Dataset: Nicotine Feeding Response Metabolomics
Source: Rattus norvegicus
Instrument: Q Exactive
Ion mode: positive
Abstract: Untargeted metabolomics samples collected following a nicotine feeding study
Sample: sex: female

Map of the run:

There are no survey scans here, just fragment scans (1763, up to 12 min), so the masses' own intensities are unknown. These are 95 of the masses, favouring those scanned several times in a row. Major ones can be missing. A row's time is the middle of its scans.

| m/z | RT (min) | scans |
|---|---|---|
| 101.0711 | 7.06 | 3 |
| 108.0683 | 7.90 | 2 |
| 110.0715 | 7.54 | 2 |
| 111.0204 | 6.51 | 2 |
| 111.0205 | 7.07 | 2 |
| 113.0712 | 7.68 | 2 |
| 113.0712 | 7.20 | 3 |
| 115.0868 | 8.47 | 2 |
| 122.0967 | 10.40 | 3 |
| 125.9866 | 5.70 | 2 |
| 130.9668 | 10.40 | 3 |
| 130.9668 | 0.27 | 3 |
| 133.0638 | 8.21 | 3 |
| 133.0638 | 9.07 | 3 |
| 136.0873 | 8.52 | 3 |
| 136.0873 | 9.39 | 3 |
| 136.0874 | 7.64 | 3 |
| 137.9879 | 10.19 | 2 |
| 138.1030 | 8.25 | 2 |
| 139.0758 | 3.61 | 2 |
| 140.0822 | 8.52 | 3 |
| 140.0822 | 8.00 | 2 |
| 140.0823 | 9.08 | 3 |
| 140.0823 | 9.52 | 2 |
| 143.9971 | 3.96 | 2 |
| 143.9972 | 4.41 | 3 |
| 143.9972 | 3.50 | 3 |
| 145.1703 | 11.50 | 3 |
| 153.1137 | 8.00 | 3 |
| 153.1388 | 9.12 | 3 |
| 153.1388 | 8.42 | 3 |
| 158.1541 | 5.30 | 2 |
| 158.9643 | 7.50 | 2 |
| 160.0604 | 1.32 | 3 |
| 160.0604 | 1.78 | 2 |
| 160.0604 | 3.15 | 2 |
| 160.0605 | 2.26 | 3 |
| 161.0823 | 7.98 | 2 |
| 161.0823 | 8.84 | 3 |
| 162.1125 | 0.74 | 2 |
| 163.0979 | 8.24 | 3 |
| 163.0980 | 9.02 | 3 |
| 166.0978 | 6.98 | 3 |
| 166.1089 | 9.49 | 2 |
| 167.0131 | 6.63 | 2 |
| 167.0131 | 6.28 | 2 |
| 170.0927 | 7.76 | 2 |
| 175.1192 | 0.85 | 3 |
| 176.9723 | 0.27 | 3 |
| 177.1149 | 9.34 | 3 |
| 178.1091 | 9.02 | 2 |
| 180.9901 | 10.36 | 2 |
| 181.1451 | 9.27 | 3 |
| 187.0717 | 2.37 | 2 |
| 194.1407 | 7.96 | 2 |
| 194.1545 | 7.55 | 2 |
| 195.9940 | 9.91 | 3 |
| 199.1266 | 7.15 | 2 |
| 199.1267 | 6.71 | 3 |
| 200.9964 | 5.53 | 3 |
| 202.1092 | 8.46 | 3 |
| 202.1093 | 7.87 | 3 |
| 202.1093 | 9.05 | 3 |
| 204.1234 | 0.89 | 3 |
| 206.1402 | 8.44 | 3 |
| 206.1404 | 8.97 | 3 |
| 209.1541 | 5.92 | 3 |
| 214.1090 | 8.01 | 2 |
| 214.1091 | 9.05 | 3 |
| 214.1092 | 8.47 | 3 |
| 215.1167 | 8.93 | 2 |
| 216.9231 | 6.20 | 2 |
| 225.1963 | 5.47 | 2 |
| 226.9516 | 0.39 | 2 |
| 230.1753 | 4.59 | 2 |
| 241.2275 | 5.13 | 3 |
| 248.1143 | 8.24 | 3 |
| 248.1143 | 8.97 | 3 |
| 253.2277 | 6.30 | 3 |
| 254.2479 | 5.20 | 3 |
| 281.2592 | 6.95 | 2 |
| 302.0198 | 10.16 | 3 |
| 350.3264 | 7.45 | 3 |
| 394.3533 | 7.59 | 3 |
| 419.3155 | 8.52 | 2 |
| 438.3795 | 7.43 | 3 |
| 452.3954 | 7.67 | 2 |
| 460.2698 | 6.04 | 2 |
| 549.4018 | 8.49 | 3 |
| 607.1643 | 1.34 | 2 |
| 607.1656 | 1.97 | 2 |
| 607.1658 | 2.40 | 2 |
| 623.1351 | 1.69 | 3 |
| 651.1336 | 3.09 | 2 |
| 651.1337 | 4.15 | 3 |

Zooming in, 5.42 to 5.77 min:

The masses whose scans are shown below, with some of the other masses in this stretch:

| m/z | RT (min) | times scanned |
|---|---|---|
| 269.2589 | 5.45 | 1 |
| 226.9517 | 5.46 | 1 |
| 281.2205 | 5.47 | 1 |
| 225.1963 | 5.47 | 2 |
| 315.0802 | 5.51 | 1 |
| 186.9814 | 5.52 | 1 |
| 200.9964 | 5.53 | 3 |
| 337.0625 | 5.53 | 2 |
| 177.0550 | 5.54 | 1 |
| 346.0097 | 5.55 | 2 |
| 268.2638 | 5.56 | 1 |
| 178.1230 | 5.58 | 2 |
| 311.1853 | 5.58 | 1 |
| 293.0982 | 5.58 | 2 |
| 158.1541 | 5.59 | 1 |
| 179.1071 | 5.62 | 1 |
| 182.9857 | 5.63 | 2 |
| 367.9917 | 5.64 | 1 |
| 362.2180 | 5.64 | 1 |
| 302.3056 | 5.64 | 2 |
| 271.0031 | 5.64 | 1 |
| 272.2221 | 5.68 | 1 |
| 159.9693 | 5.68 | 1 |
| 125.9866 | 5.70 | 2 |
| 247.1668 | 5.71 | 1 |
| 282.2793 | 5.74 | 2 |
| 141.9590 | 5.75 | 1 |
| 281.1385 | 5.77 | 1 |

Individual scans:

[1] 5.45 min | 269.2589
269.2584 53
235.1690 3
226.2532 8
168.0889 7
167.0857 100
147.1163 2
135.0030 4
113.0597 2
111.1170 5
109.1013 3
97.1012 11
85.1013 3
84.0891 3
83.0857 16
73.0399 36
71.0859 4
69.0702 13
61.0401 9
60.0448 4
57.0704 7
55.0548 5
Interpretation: Best ion formula, uncertain: C16H33N2O+. This scan alone may not settle the call.

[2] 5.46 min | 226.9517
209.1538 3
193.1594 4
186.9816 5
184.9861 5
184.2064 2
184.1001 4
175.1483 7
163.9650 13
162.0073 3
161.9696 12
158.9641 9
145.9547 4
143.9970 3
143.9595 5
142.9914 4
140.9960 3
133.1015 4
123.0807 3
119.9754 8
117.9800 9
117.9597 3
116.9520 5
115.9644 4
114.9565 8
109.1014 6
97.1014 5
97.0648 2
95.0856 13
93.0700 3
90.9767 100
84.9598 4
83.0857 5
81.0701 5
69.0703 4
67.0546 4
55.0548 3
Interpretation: Reads as salt cluster ion. (p = 0.93)

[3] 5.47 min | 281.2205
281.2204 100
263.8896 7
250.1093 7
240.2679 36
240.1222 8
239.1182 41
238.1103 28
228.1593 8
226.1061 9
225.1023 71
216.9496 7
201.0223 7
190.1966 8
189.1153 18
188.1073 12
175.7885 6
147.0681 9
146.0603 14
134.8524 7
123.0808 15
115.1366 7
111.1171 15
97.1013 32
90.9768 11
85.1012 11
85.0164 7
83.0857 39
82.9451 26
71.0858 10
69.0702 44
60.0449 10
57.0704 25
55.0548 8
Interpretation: Best ion formula, uncertain: C14H30N2NaO2+. This ion alone may not settle the call.

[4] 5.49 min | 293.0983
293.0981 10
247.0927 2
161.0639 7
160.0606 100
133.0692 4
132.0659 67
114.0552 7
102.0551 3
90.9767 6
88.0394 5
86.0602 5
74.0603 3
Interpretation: C10H16N2O8, seen as [M+H]+. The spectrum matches EDTA, O=C(O)CN(CCN(CC(=O)O)CC(=O)O)CC(=O)O (MSI level 2). No standard was run, so an isomer is possible. Class: Organic acids and derivatives > Carboxylic acids and derivatives.
Peak assignments: 74.0603 C3H8NO+; 86.0602 C4H8NO+; 88.0394 C3H6NO2+; 102.0551 C4H8NO2+; 114.0552 C5H8NO2+; 132.0659 C5H10NO3+; 160.0606 C6H10NO4+ (*CCN(CC(=O)O)CC(=O)O); 247.0927 C9H15N2O6+; 293.0981 precursor

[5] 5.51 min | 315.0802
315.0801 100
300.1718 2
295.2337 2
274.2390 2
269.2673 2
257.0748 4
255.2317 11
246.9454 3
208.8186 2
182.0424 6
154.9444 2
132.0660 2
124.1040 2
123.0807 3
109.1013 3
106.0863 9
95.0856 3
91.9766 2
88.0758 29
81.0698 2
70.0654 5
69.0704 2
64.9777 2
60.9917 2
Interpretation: Likely EDTA, O=C(O)CN(CCN(CC(=O)O)CC(=O)O)CC(=O)O (C10H16N2O8, [M+Na]+). (p = 0.78). Class: Carboxylic acids and derivatives.
Peak assignments: 60.9917 CHO3+; 69.0704 C5H9+; 70.0654 C4H8N+; 81.0698 C6H9+; 88.0758 C4H10NO+; 95.0856 C7H11+; 106.0863 C4H12NO2+; 109.1013 C8H13+; 123.0807 C8H11O+; 132.0660 C5H10NO3+; 182.0424 C6H9NNaO4+; 257.0748 C8H14N2NaO6+; 315.0801 precursor
Candidates for C10H16N2O8 [M+Na]+, with the chance of each: EDTA, O=C(O)CN(CCN(CC(=O)O)CC(=O)O)CC(=O)O: 78%; O=CC(O)N(CCN(CC(=O)O)CC(=O)O)CC(=O)O: 6%; C=C(OO)N(CCN(CC(=O)O)CC(=O)O)C(=C)OO: 4%; none of these: 12%

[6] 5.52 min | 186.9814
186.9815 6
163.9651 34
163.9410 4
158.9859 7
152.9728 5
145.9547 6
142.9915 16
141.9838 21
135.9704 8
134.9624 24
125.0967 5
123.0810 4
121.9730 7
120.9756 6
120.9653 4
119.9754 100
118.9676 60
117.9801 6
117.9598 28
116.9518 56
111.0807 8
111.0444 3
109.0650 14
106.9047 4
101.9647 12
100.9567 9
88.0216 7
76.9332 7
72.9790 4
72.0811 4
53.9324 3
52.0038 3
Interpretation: Reads as inorganic or metal-containing ion. (p = 0.80)

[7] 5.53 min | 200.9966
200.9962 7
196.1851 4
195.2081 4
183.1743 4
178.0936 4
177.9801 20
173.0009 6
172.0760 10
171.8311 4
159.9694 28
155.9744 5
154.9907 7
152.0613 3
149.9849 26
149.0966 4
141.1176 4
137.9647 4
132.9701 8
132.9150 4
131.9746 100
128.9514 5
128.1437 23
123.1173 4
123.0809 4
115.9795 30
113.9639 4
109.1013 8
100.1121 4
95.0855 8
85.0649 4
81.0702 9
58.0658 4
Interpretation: Reads as inorganic or metal-containing ion. (p = 0.80)

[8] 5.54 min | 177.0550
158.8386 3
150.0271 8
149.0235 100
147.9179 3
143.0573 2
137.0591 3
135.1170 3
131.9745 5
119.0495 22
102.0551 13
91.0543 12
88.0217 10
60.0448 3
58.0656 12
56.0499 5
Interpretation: Ion C10H9O3+, likely [M+H]+ of C10H8O3; structure open. This scan alone may not settle the call. (p = 0.76).
Peak assignments: 91.0543 C7H7+; 119.0495 C8H7O+; 149.0235 C8H5O3+
Candidates, with the chance of each: 6H-[1,3]dioxolo[4,5-g]chromene, C1=Cc2cc3c(cc2OC1)OCO3 as [M+H]+: 9%; Monoethyl phthalate, CCOC(=O)c1ccccc1C(=O)O as [M+H-H2O]+: 6%; 6,7-dihydrocyclopenta[g][1,3]benzodioxol-8-one, O=C1CCc2ccc3c(c21)OCO3 as [M+H]+: 4%; none of these: 81%

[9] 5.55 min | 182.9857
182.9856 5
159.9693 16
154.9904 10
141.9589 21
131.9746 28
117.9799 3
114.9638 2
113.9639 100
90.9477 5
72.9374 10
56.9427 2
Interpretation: Reads as inorganic or metal-containing ion. (p = 0.80)

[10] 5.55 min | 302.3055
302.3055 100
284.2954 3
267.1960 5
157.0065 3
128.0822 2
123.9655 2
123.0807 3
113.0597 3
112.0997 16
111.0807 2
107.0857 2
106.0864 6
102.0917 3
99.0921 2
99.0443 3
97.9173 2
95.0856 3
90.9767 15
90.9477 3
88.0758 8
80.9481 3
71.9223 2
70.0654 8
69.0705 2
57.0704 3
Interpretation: Composition C18H40NO2+; not identified further.

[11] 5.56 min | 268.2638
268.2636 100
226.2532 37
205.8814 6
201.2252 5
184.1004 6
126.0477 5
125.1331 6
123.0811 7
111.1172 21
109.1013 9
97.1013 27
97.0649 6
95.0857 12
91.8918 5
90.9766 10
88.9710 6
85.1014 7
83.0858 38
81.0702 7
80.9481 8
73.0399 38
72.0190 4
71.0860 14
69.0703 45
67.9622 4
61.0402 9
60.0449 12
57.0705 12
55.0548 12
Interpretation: Best ion formula, uncertain: C17H34NO+. The call may need more than this one scan. (p = 0.64).
Peak assignments: 55.0548 C4H7+; 57.0705 C4H9+; 60.0449 C2H6NO+; 69.0703 C5H9+; 71.0860 C5H11+; 81.0702 C6H9+; 83.0858 C6H11+; 85.1014 C6H13+; 95.0857 C7H11+; 97.0649 C6H9O+; 97.1013 C7H13+; 109.1013 C8H13+; 111.1172 C8H15+; 123.0811 C8H11O+; 125.1331 C9H17+; 226.2532 C15H32N+; 268.2636 precursor
Candidates for C17H33NO [M+H]+, with the chance of each: N-[(E)-pentadec-2-enyl]acetamide, CCCCCCCCCCCCC=CCNC(C)=O: 20%; none of these: 80%

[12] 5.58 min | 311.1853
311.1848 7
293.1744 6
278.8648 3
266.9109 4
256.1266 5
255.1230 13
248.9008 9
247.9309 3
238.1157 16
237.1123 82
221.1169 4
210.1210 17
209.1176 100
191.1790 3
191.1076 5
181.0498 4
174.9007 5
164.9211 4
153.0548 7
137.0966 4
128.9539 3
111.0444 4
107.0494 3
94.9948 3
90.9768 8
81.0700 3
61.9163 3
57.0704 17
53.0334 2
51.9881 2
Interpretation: Ion C17H27O5+, likely [M+H]+ of C17H26O5; structure open. (p = 0.80).
Peak assignments: 57.0704 C4H9+; 153.0548 C8H9O3+; 191.1076 C12H15O2+; 209.1176 C12H17O3+; 237.1123 C13H17O4+; 255.1230 C13H19O5+; 293.1744 C17H25O4+; 311.1848 precursor

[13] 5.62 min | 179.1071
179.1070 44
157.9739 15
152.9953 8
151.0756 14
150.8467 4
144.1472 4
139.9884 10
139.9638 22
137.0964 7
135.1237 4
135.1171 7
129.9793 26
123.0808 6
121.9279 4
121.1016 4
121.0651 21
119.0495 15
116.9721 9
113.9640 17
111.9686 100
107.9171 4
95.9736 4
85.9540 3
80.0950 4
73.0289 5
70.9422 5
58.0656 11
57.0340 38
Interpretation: Best ion formula, uncertain: C11H15O2+. Some main peaks are unassigned, so the spectrum may be mixed.

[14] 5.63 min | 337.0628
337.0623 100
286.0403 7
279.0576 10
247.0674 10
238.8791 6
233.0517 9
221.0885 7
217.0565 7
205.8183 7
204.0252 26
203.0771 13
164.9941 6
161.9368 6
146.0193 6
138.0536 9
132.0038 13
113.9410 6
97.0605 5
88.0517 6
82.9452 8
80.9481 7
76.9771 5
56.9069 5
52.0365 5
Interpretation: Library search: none. Formula candidates: C9H13N4O10+, score 0.12.

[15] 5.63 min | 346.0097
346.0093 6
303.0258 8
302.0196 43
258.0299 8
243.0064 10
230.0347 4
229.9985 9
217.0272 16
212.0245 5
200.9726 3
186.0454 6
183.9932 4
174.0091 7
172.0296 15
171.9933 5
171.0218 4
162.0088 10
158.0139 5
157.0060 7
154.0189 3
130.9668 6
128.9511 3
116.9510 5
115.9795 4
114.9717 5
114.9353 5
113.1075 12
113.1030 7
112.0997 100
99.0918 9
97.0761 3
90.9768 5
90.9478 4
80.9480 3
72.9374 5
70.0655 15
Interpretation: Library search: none. No formula scored well. Neutral losses: CO2 to 302.0196. Low-mass fragments fit 113.1075 C6H13N2+, 99.0918 C5H11N2+, 70.0655 C4H8N+. Commonly read as 70.0655 (proline immonium), though other structures fit.

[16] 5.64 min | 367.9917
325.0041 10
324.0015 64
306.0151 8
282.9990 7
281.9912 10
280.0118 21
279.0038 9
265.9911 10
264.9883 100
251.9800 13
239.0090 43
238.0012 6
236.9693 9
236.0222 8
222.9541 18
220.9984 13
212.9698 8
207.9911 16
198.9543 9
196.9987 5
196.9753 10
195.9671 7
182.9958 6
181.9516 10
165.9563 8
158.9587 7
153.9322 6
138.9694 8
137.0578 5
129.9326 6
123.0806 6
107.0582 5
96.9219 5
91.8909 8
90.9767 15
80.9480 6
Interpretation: Reads as metal adduct ion. (p = 0.78)

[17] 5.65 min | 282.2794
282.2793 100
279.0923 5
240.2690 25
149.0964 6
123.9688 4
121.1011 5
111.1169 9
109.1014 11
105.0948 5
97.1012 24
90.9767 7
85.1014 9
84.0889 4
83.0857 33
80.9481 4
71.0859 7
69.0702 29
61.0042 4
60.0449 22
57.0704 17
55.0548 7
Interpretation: Composition C18H36NO+; not identified further. (p = 1.00).
Peak assignments: 55.0548 C4H7+; 57.0704 C4H9+; 60.0449 C2H6NO+; 69.0702 C5H9+; 71.0859 C5H11+; 83.0857 C6H11+; 85.1014 C6H13+; 97.1012 C7H13+; 109.1014 C8H13+; 111.1169 C8H15+; 121.1011 C9H13+; 240.2690 C16H34N+; 282.2793 precursor
Candidates, with the chance of each: N-[(E)-hexadec-2-enyl]acetamide, CCCCCCCCCCCCCC=CCNC(C)=O as [M+H]+: 38%; N-[(2S,3R)-3-hydroxyhexadecan-2-yl]acetamide, CCCCCCCCCCCCCC(O)C(C)NC(C)=O as [M+H-H2O]+: 8%; none of these: 54%

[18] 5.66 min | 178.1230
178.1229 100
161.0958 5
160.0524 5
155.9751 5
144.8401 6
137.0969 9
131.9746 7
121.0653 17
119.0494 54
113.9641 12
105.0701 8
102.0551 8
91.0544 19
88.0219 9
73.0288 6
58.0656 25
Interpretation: Composition C11H16NO+; not identified further. (p = 0.99).
Peak assignments: 58.0656 C3H8N+; 91.0544 C7H7+; 105.0701 C8H9+; 119.0494 C8H7O+; 121.0653 C8H9O+; 137.0969 C9H13O+; 161.0958 C11H13O+; 178.1229 precursor
Candidates for C11H16NO [M]+, with the chance of each: (2-formylphenyl)methyl-trimethylazanium, C[N+](C)(C)Cc1ccccc1C=O: 19%; [(E)-2-(4-hydroxyphenyl)ethenyl]-trimethylazanium, C[N+](C)(C)C=Cc1ccc(O)cc1: 9%; (3-formylphenyl)methyl-trimethylazanium, C[N+](C)(C)Cc1cccc(C=O)c1: 5%; trimethyl(phenacyl)azanium, C[N+](C)(C)CC(=O)c1ccccc1: 4%; none of these: 63%

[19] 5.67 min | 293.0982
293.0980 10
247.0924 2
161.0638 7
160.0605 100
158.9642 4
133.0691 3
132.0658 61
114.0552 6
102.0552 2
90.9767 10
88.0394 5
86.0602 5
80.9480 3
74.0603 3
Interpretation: [M+H]+ of EDTA (C10H16N2O8); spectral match. N(CCN(CC(=O)O)CC(=O)O)(CC(=O)O)CC(=O)O. (Carboxylic acids and derivatives).
Peak assignments: 74.0603 C3H8NO+; 86.0602 C4H8NO+; 88.0394 C3H6NO2+; 102.0552 C4H8NO2+; 114.0552 C5H8NO2+; 132.0658 C5H10NO3+; 160.0605 C6H10NO4+ (*CCN(CC(=O)O)CC(=O)O); 247.0924 C9H15N2O6+; 293.0980 precursor

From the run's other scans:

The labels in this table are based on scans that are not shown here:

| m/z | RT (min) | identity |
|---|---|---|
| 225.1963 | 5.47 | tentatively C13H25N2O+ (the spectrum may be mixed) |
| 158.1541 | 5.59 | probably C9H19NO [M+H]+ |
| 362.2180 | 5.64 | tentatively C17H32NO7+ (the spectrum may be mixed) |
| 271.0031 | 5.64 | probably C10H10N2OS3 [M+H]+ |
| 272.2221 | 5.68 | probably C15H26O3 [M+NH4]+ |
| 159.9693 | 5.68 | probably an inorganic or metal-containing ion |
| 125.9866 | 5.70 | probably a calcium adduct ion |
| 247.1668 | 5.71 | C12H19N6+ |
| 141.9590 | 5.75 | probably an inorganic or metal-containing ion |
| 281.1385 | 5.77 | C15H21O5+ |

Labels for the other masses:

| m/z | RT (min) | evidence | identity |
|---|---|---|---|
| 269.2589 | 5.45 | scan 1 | tentatively C16H33N2O+ |
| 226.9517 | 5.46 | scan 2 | probably a salt cluster ion |
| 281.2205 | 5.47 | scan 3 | tentatively C14H30N2NaO2+ |
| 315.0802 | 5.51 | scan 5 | likely EDTA, C10H16N2O8 [M+Na]+, usually a lab contaminant |
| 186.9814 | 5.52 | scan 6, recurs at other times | probably an inorganic or metal-containing ion (perhaps background, or a peak's tail) |
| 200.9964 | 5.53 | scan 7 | probably an inorganic or metal-containing ion |
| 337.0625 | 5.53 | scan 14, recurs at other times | no label (perhaps background, or a peak's tail) |
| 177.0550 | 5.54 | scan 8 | probably C10H8O3 [M+H]+ |
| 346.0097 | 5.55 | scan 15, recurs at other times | no label (perhaps background, or a peak's tail) |
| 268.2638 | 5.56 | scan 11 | tentatively C17H34NO+ |
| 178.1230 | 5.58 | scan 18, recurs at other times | C11H16NO+ (perhaps background, or a peak's tail) |
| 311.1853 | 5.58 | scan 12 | probably C17H26O5 [M+H]+ |
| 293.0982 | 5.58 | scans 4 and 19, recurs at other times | putatively EDTA, C10H16N2O8 [M+H]+, usually a lab contaminant (perhaps background, or a peak's tail) |
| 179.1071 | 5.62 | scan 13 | tentatively C11H15O2+ (the spectrum may be mixed) |
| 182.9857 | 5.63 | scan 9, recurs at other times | probably an inorganic or metal-containing ion (perhaps background, or a peak's tail) |
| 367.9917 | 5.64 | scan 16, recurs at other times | probably a metal adduct ion (perhaps background, or a peak's tail) |
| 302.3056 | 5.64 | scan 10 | probably C18H40NO2+ |
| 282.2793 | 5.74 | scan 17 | C18H36NO+ |